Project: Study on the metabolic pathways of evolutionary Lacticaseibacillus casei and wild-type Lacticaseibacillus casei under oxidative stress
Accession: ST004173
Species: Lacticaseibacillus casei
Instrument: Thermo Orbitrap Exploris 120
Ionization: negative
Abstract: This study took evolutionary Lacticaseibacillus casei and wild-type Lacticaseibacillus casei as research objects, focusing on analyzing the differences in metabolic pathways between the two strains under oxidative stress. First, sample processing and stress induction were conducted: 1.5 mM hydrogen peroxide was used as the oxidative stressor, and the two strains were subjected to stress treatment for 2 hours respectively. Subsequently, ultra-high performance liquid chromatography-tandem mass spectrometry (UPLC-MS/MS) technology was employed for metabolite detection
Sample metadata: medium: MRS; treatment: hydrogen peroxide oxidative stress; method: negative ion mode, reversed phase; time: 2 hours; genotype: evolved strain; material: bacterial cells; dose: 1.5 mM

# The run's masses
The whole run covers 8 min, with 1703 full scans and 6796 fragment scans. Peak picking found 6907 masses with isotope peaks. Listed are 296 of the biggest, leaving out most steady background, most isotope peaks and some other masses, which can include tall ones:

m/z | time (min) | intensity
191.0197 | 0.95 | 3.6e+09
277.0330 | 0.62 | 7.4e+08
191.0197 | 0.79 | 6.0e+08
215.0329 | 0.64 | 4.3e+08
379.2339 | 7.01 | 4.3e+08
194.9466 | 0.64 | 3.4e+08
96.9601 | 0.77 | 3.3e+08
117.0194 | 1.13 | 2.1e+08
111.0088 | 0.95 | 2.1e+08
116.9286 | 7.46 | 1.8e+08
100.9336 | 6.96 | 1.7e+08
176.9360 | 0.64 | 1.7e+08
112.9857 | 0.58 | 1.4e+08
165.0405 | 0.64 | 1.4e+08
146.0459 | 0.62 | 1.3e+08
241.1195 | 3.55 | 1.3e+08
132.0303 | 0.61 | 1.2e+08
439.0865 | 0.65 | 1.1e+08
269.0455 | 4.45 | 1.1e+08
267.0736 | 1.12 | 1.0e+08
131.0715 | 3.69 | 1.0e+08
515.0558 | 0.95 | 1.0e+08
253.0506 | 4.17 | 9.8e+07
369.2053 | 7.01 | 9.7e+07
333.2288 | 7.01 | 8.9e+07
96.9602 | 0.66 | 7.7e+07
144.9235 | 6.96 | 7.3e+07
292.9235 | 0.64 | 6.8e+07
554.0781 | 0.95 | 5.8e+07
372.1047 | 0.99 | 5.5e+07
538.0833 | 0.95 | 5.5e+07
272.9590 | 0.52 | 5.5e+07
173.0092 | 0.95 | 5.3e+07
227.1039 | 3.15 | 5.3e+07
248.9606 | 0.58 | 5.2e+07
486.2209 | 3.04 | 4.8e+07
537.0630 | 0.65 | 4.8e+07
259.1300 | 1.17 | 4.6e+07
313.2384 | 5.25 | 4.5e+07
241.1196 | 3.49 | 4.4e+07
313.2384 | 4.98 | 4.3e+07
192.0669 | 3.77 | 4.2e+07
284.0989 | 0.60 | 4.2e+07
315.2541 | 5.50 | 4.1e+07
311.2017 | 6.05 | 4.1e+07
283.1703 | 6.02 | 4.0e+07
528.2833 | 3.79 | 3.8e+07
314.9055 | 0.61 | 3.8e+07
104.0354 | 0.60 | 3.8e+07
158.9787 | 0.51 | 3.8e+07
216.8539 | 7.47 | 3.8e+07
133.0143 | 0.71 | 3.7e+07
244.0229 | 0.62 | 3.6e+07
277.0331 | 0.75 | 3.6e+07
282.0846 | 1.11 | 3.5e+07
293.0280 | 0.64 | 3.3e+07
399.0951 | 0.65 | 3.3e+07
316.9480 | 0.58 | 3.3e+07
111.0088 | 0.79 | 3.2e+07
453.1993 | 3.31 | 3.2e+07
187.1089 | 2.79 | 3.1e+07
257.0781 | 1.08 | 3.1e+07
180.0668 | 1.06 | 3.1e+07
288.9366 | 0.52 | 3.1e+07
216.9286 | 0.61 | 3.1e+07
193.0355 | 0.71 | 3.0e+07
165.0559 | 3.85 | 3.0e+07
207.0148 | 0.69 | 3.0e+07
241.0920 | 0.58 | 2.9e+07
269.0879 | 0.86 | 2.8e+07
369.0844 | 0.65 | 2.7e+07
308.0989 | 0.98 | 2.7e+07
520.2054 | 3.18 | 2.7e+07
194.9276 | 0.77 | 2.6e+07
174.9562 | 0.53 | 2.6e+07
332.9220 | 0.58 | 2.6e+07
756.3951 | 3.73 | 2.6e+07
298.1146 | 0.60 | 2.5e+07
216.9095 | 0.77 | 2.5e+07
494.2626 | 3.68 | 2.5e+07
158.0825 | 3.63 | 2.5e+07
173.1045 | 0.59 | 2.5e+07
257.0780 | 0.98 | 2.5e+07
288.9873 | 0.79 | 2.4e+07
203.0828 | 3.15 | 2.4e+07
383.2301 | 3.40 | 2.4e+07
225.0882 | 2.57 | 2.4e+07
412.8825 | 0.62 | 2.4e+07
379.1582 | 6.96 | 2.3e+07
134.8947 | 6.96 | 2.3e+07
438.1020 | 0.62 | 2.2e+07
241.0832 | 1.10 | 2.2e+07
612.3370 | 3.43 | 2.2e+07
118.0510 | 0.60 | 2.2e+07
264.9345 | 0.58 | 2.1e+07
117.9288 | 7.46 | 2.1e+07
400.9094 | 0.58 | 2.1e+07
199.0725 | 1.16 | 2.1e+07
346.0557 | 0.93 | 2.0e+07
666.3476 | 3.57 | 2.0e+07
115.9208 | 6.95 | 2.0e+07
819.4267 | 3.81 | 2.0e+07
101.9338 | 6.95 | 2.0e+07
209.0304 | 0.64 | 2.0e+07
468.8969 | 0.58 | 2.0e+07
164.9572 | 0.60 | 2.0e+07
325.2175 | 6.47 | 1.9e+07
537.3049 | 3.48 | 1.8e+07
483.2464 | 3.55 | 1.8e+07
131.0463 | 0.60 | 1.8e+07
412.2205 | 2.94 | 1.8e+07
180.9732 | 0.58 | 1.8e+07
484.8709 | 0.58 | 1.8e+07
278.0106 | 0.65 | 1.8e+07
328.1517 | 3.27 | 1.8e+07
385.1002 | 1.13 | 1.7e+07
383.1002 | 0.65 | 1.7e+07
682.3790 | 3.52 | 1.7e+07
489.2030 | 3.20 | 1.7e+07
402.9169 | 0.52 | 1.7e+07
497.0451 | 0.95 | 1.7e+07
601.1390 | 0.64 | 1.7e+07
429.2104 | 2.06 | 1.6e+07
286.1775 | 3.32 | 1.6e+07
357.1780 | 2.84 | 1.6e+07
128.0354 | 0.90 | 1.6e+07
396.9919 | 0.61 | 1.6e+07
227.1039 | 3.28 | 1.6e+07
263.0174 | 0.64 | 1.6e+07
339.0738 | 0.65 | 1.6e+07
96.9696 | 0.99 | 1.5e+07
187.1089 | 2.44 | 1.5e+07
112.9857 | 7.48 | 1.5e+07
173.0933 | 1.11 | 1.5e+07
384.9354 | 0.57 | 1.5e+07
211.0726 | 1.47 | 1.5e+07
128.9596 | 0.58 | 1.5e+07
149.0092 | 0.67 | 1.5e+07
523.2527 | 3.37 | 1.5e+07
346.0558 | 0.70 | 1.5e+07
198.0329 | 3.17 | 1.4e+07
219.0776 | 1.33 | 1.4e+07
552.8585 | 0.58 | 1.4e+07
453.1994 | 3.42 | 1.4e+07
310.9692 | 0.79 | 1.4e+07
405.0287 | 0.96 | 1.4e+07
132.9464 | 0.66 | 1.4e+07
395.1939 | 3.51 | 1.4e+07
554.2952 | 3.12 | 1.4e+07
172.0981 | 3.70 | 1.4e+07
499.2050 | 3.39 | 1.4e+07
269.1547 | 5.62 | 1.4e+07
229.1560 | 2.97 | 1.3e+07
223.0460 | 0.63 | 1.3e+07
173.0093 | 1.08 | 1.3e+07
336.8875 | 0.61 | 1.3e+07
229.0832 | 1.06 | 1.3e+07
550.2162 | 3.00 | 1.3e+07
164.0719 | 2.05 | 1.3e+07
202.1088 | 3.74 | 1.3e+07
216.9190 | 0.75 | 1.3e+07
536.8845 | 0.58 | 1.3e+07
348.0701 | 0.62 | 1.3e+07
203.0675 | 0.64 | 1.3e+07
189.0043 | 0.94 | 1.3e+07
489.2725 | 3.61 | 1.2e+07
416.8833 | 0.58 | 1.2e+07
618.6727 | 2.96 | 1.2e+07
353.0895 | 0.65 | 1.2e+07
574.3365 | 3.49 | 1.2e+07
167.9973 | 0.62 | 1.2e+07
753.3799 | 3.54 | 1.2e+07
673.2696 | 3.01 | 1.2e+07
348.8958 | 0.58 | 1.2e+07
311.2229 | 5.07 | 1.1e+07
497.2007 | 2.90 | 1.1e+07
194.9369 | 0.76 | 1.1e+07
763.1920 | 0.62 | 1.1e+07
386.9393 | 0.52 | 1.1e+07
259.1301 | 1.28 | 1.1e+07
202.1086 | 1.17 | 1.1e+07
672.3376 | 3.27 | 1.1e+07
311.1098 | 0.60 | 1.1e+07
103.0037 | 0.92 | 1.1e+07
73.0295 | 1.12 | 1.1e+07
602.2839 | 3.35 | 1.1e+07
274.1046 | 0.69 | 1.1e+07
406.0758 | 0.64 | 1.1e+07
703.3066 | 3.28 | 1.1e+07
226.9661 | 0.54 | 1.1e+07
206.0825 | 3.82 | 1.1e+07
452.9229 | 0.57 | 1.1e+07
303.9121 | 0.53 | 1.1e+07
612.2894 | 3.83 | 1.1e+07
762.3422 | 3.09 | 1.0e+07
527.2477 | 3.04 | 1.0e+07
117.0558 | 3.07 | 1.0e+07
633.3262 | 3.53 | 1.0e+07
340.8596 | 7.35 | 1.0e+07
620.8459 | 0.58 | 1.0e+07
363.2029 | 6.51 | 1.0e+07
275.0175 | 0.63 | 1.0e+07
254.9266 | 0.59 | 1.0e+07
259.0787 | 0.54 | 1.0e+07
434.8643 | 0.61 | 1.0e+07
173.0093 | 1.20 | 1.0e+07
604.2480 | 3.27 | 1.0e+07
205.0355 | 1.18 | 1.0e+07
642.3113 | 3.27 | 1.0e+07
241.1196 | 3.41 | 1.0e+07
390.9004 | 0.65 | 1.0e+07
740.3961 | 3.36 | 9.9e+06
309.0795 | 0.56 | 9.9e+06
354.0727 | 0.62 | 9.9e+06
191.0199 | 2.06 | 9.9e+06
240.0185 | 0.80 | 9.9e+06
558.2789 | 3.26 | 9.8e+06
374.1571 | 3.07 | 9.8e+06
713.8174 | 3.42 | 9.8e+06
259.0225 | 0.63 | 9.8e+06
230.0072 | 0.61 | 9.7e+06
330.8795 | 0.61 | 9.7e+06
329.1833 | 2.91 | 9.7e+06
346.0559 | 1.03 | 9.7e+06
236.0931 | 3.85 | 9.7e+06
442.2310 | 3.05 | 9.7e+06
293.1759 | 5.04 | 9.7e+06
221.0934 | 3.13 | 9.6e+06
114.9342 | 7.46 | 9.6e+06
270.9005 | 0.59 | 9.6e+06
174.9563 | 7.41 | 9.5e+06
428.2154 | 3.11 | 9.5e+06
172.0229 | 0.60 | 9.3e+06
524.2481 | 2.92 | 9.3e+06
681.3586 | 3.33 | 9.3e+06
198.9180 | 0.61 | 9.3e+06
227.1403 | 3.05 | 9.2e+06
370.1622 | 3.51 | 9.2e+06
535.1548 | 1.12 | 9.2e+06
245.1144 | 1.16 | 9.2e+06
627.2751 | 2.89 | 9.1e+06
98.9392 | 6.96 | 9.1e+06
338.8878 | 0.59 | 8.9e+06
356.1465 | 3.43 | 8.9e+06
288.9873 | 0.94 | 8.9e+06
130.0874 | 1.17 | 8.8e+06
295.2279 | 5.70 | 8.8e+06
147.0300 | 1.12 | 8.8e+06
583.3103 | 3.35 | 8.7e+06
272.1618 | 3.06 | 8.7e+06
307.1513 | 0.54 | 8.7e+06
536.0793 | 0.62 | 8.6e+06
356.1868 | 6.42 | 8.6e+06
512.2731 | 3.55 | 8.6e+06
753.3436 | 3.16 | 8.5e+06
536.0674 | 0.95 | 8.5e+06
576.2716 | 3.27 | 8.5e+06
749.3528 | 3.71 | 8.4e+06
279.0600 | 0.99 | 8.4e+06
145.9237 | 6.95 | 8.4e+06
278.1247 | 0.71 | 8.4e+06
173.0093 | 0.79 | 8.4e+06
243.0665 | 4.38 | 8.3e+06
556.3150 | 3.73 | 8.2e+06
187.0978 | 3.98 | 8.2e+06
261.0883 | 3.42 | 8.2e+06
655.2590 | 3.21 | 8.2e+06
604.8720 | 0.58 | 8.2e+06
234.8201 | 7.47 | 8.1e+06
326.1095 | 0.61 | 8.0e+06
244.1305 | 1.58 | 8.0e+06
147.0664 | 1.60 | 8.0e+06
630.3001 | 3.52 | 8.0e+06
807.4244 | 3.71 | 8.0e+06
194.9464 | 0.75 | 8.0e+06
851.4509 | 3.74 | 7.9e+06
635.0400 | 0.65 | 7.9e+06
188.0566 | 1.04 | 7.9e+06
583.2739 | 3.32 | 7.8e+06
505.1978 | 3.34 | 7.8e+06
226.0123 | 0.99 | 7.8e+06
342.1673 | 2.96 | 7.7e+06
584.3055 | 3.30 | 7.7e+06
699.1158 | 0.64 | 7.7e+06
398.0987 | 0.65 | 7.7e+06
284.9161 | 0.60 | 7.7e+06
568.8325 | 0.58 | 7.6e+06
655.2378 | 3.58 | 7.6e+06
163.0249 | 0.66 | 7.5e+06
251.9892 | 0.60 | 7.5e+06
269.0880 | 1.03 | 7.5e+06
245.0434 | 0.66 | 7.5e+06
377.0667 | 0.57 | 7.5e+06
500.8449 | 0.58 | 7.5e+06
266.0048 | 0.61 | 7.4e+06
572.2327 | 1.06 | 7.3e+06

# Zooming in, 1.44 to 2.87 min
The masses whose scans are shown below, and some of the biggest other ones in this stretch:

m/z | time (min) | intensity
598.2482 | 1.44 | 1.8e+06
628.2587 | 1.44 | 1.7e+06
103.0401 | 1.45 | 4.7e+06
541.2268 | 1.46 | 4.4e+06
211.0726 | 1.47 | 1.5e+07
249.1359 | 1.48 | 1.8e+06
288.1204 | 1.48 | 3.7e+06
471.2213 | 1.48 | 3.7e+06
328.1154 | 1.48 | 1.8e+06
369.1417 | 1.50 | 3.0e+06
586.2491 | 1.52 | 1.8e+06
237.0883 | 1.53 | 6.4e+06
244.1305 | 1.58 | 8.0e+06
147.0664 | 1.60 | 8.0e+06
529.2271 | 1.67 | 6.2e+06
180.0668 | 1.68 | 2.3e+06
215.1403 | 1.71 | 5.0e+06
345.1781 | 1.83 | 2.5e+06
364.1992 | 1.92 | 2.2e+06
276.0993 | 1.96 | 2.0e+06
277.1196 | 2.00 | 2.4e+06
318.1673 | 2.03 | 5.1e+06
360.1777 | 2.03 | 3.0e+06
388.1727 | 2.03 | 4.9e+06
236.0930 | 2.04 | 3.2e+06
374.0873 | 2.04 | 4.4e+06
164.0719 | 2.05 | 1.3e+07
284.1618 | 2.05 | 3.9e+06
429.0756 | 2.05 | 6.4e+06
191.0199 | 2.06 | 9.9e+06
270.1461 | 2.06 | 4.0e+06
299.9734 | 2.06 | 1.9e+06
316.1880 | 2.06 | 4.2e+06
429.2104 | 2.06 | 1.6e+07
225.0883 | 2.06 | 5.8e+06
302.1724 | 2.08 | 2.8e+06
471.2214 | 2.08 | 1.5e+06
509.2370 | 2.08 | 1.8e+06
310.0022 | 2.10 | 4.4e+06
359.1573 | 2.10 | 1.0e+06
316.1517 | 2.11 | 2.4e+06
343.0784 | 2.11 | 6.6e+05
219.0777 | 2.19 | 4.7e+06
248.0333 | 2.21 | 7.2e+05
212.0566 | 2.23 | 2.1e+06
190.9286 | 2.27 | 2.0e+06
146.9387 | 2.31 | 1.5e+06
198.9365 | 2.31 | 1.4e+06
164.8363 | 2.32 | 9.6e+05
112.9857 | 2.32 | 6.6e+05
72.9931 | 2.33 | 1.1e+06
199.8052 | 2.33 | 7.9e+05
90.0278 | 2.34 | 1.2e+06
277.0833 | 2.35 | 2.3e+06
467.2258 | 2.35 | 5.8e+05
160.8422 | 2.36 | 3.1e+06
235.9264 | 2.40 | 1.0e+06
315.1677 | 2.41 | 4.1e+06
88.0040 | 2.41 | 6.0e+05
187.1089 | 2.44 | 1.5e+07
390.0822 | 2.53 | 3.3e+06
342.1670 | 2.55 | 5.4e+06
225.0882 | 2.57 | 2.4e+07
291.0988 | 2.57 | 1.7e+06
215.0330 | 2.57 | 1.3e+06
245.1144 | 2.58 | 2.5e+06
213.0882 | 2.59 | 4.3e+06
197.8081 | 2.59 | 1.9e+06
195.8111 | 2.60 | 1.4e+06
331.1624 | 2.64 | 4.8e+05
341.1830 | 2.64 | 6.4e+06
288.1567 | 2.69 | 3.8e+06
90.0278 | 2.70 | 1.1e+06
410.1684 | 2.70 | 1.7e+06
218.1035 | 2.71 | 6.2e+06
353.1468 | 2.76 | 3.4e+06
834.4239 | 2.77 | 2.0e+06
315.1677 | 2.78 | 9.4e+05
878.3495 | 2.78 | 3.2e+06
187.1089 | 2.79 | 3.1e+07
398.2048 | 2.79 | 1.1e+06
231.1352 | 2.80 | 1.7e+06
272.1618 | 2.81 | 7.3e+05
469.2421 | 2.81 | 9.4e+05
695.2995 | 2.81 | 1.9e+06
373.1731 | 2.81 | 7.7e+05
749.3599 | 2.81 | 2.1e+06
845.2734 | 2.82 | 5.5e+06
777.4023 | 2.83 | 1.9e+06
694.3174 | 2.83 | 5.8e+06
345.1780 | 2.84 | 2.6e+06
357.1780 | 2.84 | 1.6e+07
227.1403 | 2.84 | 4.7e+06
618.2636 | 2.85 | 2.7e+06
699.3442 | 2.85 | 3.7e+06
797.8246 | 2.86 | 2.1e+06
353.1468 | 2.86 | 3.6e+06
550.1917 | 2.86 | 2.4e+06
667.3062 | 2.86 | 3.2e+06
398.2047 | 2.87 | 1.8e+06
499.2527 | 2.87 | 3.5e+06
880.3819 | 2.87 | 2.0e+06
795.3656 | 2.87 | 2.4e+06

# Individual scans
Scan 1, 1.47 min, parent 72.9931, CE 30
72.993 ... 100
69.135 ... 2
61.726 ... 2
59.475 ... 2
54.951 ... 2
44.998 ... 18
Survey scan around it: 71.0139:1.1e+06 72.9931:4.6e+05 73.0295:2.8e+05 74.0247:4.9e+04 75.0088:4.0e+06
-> C2HO3-; most likely C2H2O3 as [M-H]-. No structure assigned. This scan alone may not settle the call. Confidence 0.71.
Fragment ions:
44.998 = CHO2- (loss of CO)
72.993 = C2HO3- precursor
Structure candidates for C2H2O3 [M-H]-, most likely first:
glyoxylate, O=CC(=O)O: 0.38
3-hydroxyoxiran-2-one, O=C1OC1O: 0.04
2,4-dioxabicyclo[1.1.0]butan-1-ol, OC12OC1O2: 0.04
none of these: 0.54

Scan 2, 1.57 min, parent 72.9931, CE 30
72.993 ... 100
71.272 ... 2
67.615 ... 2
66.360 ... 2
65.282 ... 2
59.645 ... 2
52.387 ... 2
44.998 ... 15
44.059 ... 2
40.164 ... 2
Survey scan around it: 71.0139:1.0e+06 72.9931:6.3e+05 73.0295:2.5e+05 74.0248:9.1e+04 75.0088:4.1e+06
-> Composition C2HO3-; not identified further. Possibly formed in the source.

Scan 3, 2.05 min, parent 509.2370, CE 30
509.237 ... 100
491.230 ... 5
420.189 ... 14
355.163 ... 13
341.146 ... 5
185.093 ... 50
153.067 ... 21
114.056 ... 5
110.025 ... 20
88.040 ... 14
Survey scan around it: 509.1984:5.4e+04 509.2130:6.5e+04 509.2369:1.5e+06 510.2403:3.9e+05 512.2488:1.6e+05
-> Composition C22H33N6O8-; not identified further. Confidence 0.99.
Fragment ions:
88.040 = C3H6NO2-
110.025 = C5H4NO2-
114.056 = C5H8NO2-
153.067 = C7H9N2O2-
185.093 = C8H13N2O3-
341.146 = C14H21N4O6- (loss of C8H12N2O2)
355.163 = C15H23N4O6- (loss of C7H10N2O2)
420.189 = C19H26N5O6- (loss of C3H7NO2)
509.237 = C22H33N6O8- precursor

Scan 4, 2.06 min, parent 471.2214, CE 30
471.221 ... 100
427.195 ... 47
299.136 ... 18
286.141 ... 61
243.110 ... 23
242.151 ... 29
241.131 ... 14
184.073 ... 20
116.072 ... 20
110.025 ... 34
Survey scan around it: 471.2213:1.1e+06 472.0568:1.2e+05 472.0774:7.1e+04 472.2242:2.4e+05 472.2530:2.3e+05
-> C19H31N6O8-; most likely C19H32N6O8 as [M-H]-. No structure assigned. Confidence 0.97.
Fragment ions:
110.025 = C5H4NO2-
116.072 = C5H10NO2-
184.073 = C7H10N3O3-
241.131 = C10H17N4O3-
242.151 = C11H20N3O3-
243.110 = C9H15N4O4-
286.141 = C12H20N3O5- (loss of C7H11N3O3)
299.136 = C12H19N4O5- (loss of C7H12N2O3)
427.195 = C17H27N6O7- (loss of C2H4O)
471.221 = C19H31N6O8- precursor
Structure candidates for C19H32N6O8 [M-H]-, most likely first:
CC(C)C(NC(=O)CNC(=O)C1CC(O)CN1C(=O)CNC(=O)C(N)CCC(N)=O)C(=O)O (in silico): 0.14
none of these: 0.86

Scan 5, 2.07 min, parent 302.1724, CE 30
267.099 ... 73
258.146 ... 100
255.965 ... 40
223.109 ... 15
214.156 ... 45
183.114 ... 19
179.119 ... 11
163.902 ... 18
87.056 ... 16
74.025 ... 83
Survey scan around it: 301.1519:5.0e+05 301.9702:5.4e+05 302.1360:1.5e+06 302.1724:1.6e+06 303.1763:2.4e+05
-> C13H24N3O5-; most likely C13H25N3O5 as [M-H]-. No structure assigned. Confidence 0.98.
Fragment ions:
74.025 = C2H4NO2-
87.056 = C3H7N2O-
179.119 = C10H15N2O- (loss of C3H9NO4)
183.114 = C9H15N2O2- (loss of C4H9NO3)
214.156 = C10H20N3O2- (loss of C3H4O3)
223.109 = C11H15N2O3-
258.146 = C11H20N3O4- (loss of C2H4O)
Structure candidates for C13H25N3O5 [M-H]-, most likely first:
Ala-Ile-Thr, CCC(C)C(NC(=O)C(C)N)C(=O)NC(C(=O)O)C(C)O: 0.10
Ala-Leu-Thr, CC(C)CC(NC(=O)C(C)N)C(=O)NC(C(=O)O)C(C)O: 0.04
none of these: 0.86

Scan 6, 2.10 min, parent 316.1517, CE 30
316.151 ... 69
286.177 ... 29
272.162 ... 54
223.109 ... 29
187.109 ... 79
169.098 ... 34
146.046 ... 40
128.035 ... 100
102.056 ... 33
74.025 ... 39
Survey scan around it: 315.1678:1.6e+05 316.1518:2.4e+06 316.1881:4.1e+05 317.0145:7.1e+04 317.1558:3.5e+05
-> Composition C13H22N3O6-; not identified further. Confidence 1.00.
Fragment ions:
74.025 = C2H4NO2-
102.056 = C4H8NO2-
128.035 = C5H6NO3- (loss of C8H16N2O3)
146.046 = C5H8NO4- (loss of C8H14N2O2)
169.098 = C8H13N2O2- (loss of C5H9NO4)
187.109 = C8H15N2O3- (loss of C5H7NO3)
223.109 = C11H15N2O3- (loss of C2H7NO3)
272.162 = C12H22N3O4- (loss of CO2)
316.151 = C13H22N3O6- precursor

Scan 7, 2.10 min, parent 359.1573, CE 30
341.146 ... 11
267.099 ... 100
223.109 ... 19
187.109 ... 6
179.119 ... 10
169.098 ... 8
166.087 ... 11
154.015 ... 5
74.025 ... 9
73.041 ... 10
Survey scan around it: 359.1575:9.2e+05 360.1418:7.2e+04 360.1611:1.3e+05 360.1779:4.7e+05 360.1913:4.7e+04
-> C14H23N4O7-; most likely C14H24N4O7 as [M-H]-. No structure assigned. Confidence 0.99. Class: Polypeptides.
Fragment ions:
73.041 = C2H5N2O-
74.025 = C2H4NO2-
154.015 = C6H4NO4-
166.087 = C9H12NO2- (loss of C5H11N3O5)
169.098 = C8H13N2O2- (loss of C6H10N2O5)
179.119 = C10H15N2O- (loss of C4H8N2O6)
187.109 = C8H15N2O3- (loss of C6H8N2O4)
223.109 = C11H15N2O3- (loss of C3H8N2O4)
267.099 = C12H15N2O5- (loss of C2H8N2O2)
341.146 = C14H21N4O6- (loss of H2O)

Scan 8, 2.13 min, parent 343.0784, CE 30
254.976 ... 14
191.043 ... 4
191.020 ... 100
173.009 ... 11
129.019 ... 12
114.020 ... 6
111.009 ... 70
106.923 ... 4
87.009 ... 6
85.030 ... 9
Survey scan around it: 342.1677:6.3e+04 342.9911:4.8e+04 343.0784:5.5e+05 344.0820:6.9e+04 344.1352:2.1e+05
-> Formula C13H16N2O9 ([M-H]-), rings plus double bonds: 7. No structure assigned.
Fragment ions:
85.030 = C4H5O2-
87.009 = C3H3O3-
111.009 = C5H3O3-
114.020 = C4H4NO3-
129.019 = C5H5O4-
173.009 = C6H5O6- (loss of C7H10N2O3)
191.020 = C6H7O7- (loss of C7H8N2O2)

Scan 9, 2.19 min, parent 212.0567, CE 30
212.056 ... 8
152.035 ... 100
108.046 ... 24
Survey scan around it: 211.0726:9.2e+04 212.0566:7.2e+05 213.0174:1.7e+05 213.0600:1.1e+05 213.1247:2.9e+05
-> Composition C9H10NO5-; not identified further. Confidence 0.99.
Fragment ions:
108.046 = C6H6NO- (loss of C3H4O4)
152.035 = C7H6NO3- (loss of C2H4O2)
212.056 = C9H10NO5- precursor

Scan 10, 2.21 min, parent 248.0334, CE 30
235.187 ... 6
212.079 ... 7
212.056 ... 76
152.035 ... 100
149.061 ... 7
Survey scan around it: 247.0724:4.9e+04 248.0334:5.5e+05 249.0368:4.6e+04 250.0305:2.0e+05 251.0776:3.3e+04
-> Composition C9H11ClNO5-; not identified further. Confidence 1.00.
Fragment ions:
149.061 = C9H9O2- (loss of H2ClNO3)
152.035 = C7H6NO3- (loss of C2H5ClO2)
212.056 = C9H10NO5- (loss of HCl)

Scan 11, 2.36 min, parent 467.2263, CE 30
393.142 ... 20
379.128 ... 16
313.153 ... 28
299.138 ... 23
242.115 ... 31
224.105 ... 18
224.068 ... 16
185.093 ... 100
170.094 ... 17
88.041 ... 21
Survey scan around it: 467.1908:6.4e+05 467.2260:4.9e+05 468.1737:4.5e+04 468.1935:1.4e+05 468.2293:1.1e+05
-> Small ions: 88.041 C3H6NO2-. Formula: undetermined. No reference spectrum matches. The spectrum may be mixed.

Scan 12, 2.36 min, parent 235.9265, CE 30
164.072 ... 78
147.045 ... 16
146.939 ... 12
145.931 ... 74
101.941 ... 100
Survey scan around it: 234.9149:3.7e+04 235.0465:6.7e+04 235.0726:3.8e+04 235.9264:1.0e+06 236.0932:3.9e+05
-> Reads as inorganic or metal-containing ion. Confidence 0.80.

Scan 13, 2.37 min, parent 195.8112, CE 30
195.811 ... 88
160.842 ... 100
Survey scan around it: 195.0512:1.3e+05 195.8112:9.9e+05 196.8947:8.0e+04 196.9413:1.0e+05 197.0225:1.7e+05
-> Reads as inorganic or metal-containing ion. Confidence 0.65.

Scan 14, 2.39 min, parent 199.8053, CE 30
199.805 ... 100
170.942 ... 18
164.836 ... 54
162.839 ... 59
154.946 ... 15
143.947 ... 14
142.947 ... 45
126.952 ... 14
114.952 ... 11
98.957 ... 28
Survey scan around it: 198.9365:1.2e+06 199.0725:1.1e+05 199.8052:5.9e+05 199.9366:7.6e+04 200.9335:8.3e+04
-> Reads as inorganic or metal-containing ion. Confidence 0.80.

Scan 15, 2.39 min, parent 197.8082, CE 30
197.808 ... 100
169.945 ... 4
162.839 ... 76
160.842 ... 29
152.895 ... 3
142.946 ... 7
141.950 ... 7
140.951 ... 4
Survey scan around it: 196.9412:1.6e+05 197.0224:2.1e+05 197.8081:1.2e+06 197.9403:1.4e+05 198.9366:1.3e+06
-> Reads as inorganic or metal-containing ion. Confidence 0.80.

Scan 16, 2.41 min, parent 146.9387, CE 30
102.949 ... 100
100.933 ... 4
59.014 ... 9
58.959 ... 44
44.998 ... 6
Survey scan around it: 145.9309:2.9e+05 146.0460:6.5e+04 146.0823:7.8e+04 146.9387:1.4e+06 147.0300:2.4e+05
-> Likely iron adduct ion: FeC2H3O4-. Confidence 0.97.

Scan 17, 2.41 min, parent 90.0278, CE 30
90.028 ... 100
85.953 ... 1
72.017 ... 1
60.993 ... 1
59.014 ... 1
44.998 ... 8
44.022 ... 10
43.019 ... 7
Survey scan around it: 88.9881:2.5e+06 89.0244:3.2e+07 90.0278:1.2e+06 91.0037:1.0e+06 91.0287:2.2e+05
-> Composition C3H5O3-; not identified further. What was isolated is the M+1 isotope of that ion. Confidence 0.98.

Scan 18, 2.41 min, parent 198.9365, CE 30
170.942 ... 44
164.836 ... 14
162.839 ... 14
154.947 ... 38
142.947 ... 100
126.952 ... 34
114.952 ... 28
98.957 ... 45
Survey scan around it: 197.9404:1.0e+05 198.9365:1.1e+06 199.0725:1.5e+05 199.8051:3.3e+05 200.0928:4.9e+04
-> Reads as inorganic or metal-containing ion. Confidence 0.80.

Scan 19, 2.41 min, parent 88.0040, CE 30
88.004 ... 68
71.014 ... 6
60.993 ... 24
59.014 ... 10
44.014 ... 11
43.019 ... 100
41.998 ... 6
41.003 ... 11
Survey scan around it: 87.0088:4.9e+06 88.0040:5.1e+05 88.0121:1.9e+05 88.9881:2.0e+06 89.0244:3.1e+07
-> Losses from the precursor: HCN to 60.993, CO2 to 44.014. Small ions: 41.003 C2HO-. Formula: undetermined. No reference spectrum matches.

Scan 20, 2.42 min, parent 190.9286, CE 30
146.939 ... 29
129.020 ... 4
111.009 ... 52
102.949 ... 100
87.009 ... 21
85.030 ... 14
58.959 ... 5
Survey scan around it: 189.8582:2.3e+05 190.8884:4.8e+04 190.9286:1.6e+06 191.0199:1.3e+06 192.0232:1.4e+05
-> Reads as inorganic or metal-containing ion. Confidence 0.80.

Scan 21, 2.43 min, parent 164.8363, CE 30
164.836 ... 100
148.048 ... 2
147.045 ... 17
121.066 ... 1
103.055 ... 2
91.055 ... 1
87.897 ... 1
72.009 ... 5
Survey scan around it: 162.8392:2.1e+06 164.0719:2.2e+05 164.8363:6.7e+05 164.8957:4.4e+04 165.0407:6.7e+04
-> Formula: undetermined. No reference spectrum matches.

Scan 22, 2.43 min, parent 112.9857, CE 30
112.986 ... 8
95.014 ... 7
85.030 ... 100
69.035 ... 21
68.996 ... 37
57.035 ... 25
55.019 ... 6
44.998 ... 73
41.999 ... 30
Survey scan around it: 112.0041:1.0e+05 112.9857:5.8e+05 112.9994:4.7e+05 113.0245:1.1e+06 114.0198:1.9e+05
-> Composition C2F3O2-; not identified further. Some main peaks are unassigned, so the spectrum may be mixed. The spectrum may be mixed.

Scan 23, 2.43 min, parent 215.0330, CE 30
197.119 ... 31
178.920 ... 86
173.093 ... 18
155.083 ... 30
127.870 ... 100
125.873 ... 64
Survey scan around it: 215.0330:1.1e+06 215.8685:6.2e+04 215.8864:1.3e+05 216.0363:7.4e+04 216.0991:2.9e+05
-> Reads as inorganic or metal-containing ion. Confidence 0.80.

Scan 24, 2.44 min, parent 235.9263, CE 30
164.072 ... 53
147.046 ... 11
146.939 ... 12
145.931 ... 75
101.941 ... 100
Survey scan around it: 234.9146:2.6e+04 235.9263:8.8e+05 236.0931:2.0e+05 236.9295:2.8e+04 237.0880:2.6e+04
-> Reads as inorganic or metal-containing ion. Confidence 0.80.

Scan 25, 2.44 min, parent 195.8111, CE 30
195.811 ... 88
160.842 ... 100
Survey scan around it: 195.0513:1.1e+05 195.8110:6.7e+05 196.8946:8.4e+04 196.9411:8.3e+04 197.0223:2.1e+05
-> Reads as inorganic or metal-containing ion. This scan alone may not settle the call. Confidence 0.77.

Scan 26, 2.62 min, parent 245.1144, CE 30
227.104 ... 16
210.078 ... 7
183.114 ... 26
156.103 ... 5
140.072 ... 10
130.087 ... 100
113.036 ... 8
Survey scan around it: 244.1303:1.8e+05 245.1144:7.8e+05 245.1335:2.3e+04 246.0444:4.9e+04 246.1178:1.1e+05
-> C10H17N2O5-; most likely C10H18N2O5 as [M-H]-. No structure assigned. Confidence 0.99. Class: Carboxylic acids and derivatives.
Fragment ions:
113.036 = C4H5N2O2- (loss of C6H12O3)
130.087 = C6H12NO2- (loss of C4H5NO3)
140.072 = C7H10NO2- (loss of C3H7NO3)
156.103 = C8H14NO2- (loss of C2H3NO3)
183.114 = C9H15N2O2- (loss of CH2O3)
210.078 = C10H12NO4- (loss of H2O + NH3)
227.104 = C10H15N2O4- (loss of H2O)
Structure candidates for C10H18N2O5 [M-H]-, most likely first:
aspartylleucine, CC(C)CC(NC(=O)C(N)CC(=O)O)C(=O)O: 0.16
Asp-Ile, CCC(C)C(NC(=O)C(N)CC(=O)O)C(=O)O: 0.14
none of these: 0.70

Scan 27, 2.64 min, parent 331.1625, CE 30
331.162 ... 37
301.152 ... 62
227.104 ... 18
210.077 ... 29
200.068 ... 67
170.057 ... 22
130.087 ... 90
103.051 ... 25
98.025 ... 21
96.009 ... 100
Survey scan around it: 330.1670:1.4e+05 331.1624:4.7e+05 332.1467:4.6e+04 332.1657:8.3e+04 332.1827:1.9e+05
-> C13H23N4O6-; most likely C13H24N4O6 as [M-H]-. No structure assigned. Confidence 0.99. Class: Carboxylic acids and derivatives.
Fragment ions:
96.009 = C4H2NO2-
98.025 = C4H4NO2-
103.051 = C3H7N2O2-
130.087 = C6H12NO2-
170.057 = C6H8N3O3- (loss of C7H15NO3)
200.068 = C7H10N3O4- (loss of C6H13NO2)
210.077 = C10H12NO4- (loss of C3H11N3O2)
227.104 = C10H15N2O4- (loss of C3H8N2O2)
301.152 = C12H21N4O5- (loss of CH2O)
331.162 = C13H23N4O6- precursor
Structure candidates for C13H24N4O6 [M-H]-, most likely first:
Ser-Asn-Ile, CCC(C)C(NC(=O)C(CC(N)=O)NC(=O)C(N)CO)C(=O)O: 0.16
Ser-Asn-Leu, CC(C)CC(NC(=O)C(CC(N)=O)NC(=O)C(N)CO)C(=O)O: 0.10
none of these: 0.74

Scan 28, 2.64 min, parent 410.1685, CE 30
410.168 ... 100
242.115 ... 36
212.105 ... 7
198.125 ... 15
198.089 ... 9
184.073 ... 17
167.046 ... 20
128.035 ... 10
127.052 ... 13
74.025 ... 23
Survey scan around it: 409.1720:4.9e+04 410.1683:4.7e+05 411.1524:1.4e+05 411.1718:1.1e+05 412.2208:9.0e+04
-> C17H24N5O7-; most likely C17H25N5O7 as [M-H]-. No structure assigned. Confidence 0.98. Class: Polypeptides.
Fragment ions:
74.025 = C2H4NO2-
127.052 = C5H7N2O2-
128.035 = C5H6NO3-
167.046 = C7H7N2O3-
184.073 = C7H10N3O3-
198.089 = C8H12N3O3-
198.125 = C9H16N3O2-
212.105 = C9H14N3O3- (loss of C8H10N2O4)
242.115 = C10H16N3O4- (loss of C7H8N2O3)
410.168 = C17H24N5O7- precursor
Structure candidates for C17H25N5O7 [M-H]-, most likely first:
CC(NC(=O)C1CCCN1C(=O)CNC(=O)C1CCC(=O)N1)C(=O)NCC(=O)O (in silico): 0.19
none of these: 0.81

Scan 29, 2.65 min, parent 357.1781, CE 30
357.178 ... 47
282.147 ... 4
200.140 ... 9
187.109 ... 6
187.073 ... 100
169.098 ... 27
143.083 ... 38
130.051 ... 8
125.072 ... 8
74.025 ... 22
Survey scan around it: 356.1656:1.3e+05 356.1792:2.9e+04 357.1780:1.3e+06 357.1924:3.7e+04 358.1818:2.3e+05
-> Composition C15H25N4O6-; not identified further. Confidence 0.99. Class: Carboxylic acids and derivatives.
Fragment ions:
74.025 = C2H4NO2-
125.072 = C6H9N2O-
130.051 = C5H8NO3-
143.083 = C6H11N2O2-
169.098 = C8H13N2O2- (loss of C7H12N2O4)
187.073 = C7H11N2O4- (loss of C8H14N2O2)
187.109 = C8H15N2O3- (loss of C7H10N2O3)
200.140 = C9H18N3O2- (loss of C6H7NO4)
357.178 = C15H25N4O6- precursor

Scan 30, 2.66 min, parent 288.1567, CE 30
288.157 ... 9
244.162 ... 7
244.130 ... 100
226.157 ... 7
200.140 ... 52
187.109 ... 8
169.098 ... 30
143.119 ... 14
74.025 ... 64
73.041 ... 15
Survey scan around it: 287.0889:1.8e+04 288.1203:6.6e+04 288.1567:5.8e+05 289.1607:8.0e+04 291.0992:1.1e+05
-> C12H22N3O5-; most likely C12H23N3O5 as [M-H]-. No structure assigned. Confidence 0.99.
Fragment ions:
73.041 = C2H5N2O-
74.025 = C2H4NO2-
143.119 = C7H15N2O- (loss of C5H7NO4)
169.098 = C8H13N2O2- (loss of C4H9NO3)
187.109 = C8H15N2O3- (loss of C4H7NO2)
200.140 = C9H18N3O2- (loss of C3H4O3)
244.130 = C10H18N3O4- (loss of C2H4O)
288.157 = C12H22N3O5- precursor
Structure candidates for C12H23N3O5 [M-H]-, most likely first:
Gly-Ile-Thr, CCC(C)C(NC(=O)CN)C(=O)NC(C(=O)O)C(C)O: 0.09
Leu-Gly-Thr, CC(C)CC(N)C(=O)NCC(=O)NC(C(=O)O)C(C)O: 0.05
Gly-Leu-Thr, CC(C)CC(NC(=O)CN)C(=O)NC(C(=O)O)C(C)O: 0.03
none of these: 0.83

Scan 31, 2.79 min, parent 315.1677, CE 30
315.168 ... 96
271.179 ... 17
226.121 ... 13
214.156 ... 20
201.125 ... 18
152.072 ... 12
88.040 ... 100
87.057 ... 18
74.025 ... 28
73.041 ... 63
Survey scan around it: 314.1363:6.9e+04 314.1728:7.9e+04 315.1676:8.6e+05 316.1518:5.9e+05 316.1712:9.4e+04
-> C13H23N4O5-; most likely C13H24N4O5 as [M-H]-. No structure assigned. Confidence 0.99.
Fragment ions:
73.041 = C2H5N2O-
74.025 = C2H4NO2-
87.057 = C3H7N2O-
88.040 = C3H6NO2-
152.072 = C8H10NO2- (loss of C5H13N3O3)
201.125 = C9H17N2O3- (loss of C4H6N2O2)
214.156 = C10H20N3O2- (loss of C3H3NO3)
271.179 = C12H23N4O3- (loss of CO2)
315.168 = C13H23N4O5- precursor

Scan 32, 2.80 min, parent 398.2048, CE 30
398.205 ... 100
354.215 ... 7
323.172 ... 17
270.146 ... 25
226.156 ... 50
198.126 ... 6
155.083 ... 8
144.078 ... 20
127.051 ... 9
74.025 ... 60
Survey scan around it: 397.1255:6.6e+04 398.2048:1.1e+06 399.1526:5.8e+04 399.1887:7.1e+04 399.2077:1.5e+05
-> C17H28N5O6-; most likely C17H29N5O6 as [M-H]-. No structure assigned. Confidence 0.99.
Fragment ions:
74.025 = C2H4NO2-
127.051 = C5H7N2O2-
144.078 = C5H10N3O2-
155.083 = C7H11N2O2-
226.156 = C11H20N3O2- (loss of C6H8N2O4)
270.146 = C12H20N3O4- (loss of C5H8N2O2)
323.172 = C15H23N4O4- (loss of C2H5NO2)
354.215 = C16H28N5O4- (loss of CO2)
398.205 = C17H28N5O6- precursor
Structure candidates for C17H29N5O6 [M-H]-, most likely first:
CC(N)C(=O)NCC(=O)N1CCCC1C(=O)NC(C(=O)NCC(=O)O)C(C)C (in silico): 0.19
none of these: 0.81

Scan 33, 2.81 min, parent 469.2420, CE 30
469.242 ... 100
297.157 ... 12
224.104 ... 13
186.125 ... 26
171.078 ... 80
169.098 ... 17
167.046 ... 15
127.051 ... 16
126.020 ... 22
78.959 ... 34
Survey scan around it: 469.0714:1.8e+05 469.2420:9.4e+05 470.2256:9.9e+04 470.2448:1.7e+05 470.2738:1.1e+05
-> C20H33N6O7-; most likely C20H34N6O7 as [M-H]-. No structure assigned. Confidence 0.97.
Fragment ions:
126.020 = C5H4NO3-
127.051 = C5H7N2O2-
167.046 = C7H7N2O3-
169.098 = C8H13N2O2-
171.078 = C7H11N2O3-
186.125 = C8H16N3O2-
224.104 = C10H14N3O3-
297.157 = C13H21N4O4- (loss of C7H12N2O3)
469.242 = C20H33N6O7- precursor

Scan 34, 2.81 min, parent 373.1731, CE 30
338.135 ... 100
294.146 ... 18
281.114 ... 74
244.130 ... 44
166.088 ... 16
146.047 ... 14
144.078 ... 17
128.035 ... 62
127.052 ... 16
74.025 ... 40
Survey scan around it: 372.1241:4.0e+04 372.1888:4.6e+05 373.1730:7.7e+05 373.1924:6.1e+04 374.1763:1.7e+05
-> Composition C15H25N4O7-; not identified further. Confidence 0.94.
Fragment ions:
74.025 = C2H4NO2-
127.052 = C5H7N2O2-
128.035 = C5H6NO3-
144.078 = C5H10N3O2-
146.047 = C5H8NO4-
166.088 = C9H12NO2-
244.130 = C10H18N3O4- (loss of C5H7NO3)
281.114 = C13H17N2O5- (loss of C2H8N2O2)
294.146 = C14H20N3O4- (loss of CH5NO3)
338.135 = C15H20N3O6- (loss of H2O + NH3)

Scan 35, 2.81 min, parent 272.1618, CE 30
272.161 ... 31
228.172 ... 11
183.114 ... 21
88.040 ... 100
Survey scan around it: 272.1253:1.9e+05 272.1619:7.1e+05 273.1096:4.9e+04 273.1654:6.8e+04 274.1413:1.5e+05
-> Composition C12H22N3O4-; not identified further. Possibly formed in the source. Confidence 1.00.
Fragment ions:
88.040 = C3H6NO2- (loss of C9H16N2O2)
183.114 = C9H15N2O2- (loss of C3H7NO2)
228.172 = C11H22N3O2- (loss of CO2)
272.161 = C12H22N3O4- precursor

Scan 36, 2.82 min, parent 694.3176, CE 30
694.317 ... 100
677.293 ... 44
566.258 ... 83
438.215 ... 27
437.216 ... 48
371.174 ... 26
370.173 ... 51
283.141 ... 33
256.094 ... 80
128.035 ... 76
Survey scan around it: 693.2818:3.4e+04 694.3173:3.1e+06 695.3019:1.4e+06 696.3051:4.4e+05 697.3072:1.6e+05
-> Tentative composition C29H44N9O11-. Confidence 0.79.
Fragment ions:
128.035 = C5H6NO3-
256.094 = C10H14N3O5-
283.141 = C12H19N4O4-
370.173 = C15H24N5O6-
437.216 = C19H29N6O6-
438.215 = C23H28N5O4-
566.258 = C24H36N7O9- (loss of C5H8N2O2)
677.293 = C29H41N8O11- (loss of NH3)
694.317 = C29H44N9O11- precursor

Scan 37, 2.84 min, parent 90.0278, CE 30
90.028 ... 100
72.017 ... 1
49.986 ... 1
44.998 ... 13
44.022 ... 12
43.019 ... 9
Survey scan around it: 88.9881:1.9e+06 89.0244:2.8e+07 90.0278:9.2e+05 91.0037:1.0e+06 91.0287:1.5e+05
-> Composition C3H5O3-; not identified further. What was isolated is the M+1 isotope of that ion. Confidence 0.96.

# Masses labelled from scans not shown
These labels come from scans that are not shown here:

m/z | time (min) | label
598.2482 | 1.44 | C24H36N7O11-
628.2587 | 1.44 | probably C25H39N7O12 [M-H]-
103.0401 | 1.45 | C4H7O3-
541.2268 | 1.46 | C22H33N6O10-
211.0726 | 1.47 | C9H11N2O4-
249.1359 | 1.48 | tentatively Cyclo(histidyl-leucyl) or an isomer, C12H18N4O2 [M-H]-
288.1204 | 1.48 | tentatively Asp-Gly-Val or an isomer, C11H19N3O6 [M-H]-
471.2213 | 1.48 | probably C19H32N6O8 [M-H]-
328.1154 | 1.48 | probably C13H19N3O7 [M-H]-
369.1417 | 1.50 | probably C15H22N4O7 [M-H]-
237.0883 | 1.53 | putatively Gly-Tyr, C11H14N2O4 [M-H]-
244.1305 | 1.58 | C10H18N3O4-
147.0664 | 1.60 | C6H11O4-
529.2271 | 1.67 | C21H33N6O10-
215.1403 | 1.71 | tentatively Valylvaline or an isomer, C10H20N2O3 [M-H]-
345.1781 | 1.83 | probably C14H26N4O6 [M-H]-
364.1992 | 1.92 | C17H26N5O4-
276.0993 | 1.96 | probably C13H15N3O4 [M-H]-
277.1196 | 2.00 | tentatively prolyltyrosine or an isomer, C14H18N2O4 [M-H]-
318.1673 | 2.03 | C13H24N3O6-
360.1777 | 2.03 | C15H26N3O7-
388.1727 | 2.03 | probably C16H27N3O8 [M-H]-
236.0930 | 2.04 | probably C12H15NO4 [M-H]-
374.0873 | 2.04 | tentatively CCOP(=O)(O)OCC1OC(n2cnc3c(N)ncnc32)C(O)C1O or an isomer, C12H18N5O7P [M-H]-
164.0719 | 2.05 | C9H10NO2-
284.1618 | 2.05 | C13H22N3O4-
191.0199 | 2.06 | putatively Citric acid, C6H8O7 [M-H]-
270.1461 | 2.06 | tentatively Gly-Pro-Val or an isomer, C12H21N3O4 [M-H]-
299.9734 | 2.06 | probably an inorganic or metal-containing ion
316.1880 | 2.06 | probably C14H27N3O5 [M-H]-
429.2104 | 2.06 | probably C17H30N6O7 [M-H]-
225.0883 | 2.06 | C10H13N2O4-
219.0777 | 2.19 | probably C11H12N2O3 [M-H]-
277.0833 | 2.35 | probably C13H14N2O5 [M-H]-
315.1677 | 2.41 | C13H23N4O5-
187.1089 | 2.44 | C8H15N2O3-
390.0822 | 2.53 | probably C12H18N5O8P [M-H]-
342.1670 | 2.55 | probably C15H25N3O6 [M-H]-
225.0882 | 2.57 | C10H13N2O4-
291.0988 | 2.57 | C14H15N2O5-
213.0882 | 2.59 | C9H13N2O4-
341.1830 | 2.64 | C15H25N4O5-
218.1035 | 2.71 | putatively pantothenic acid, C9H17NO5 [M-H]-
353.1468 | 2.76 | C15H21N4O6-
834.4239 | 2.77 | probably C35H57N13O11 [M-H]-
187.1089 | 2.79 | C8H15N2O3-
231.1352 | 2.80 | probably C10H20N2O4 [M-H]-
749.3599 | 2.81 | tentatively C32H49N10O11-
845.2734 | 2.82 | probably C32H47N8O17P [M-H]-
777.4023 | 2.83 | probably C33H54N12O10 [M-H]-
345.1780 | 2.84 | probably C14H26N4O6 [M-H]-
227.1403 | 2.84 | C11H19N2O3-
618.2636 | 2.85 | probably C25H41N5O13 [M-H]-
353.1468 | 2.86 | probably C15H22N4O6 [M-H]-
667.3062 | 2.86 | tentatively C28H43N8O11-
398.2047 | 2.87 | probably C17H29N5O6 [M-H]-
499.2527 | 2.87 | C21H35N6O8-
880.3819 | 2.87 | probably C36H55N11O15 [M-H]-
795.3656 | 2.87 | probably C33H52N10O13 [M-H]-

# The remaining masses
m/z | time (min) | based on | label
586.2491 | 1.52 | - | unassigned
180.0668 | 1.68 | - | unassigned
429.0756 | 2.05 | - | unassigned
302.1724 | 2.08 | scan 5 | probably C13H25N3O5 [M-H]-
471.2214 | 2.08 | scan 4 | probably C19H32N6O8 [M-H]-
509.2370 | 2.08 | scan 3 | C22H33N6O8-
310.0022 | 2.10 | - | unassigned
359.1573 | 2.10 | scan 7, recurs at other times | probably C14H24N4O7 [M-H]- (perhaps background, or a peak's tail)
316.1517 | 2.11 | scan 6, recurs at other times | C13H22N3O6- (perhaps background, or a peak's tail)
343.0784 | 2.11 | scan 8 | probably C13H16N2O9 [M-H]-
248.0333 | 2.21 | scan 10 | C9H11ClNO5-
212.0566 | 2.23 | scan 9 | C9H10NO5-
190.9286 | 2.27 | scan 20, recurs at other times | probably an inorganic or metal-containing ion (perhaps background, or a peak's tail)
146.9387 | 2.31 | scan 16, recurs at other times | probably an iron adduct ion (perhaps background, or a peak's tail)
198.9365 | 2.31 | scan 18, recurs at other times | probably an inorganic or metal-containing ion (perhaps background, or a peak's tail)
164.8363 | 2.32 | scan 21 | unassigned
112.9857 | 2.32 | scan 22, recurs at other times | probably C2F3O2- (the spectrum may be mixed) (perhaps background, or a peak's tail)
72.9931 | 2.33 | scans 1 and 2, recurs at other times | probably C2H2O3 [M-H]- (perhaps background, or a peak's tail)
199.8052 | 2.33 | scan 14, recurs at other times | probably an inorganic or metal-containing ion (perhaps background, or a peak's tail)
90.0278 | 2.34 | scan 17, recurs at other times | perhaps an isotope peak of C3H5O3- (perhaps background, or a peak's tail)
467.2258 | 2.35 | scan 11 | unassigned
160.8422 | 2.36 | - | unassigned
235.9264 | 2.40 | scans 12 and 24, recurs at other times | probably an inorganic or metal-containing ion (perhaps background, or a peak's tail)
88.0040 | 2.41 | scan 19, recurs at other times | unassigned (perhaps background, or a peak's tail)
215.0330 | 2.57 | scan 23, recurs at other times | probably an inorganic or metal-containing ion (perhaps background, or a peak's tail)
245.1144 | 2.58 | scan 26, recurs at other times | probably C10H18N2O5 [M-H]- (perhaps background, or a peak's tail)
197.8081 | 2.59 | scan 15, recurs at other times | probably an inorganic or metal-containing ion (perhaps background, or a peak's tail)
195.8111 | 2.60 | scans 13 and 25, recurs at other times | probably an inorganic or metal-containing ion (perhaps background, or a peak's tail)
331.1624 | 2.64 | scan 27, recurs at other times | probably C13H24N4O6 [M-H]- (perhaps background, or a peak's tail)
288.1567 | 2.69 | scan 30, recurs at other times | probably C12H23N3O5 [M-H]- (perhaps background, or a peak's tail)
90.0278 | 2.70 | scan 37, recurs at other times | perhaps an isotope peak of C3H5O3- (perhaps background, or a peak's tail)
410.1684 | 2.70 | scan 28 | probably C17H25N5O7 [M-H]-
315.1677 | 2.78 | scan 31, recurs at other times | probably C13H24N4O5 [M-H]- (perhaps background, or a peak's tail)
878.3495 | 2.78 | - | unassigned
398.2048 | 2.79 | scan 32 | probably C17H29N5O6 [M-H]-
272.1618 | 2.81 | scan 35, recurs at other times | C12H22N3O4- (perhaps background, or a peak's tail)
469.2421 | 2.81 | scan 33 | probably C20H34N6O7 [M-H]-
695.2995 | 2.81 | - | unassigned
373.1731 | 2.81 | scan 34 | C15H25N4O7-
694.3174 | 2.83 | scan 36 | tentatively C29H44N9O11-
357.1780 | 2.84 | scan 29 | C15H25N4O6-
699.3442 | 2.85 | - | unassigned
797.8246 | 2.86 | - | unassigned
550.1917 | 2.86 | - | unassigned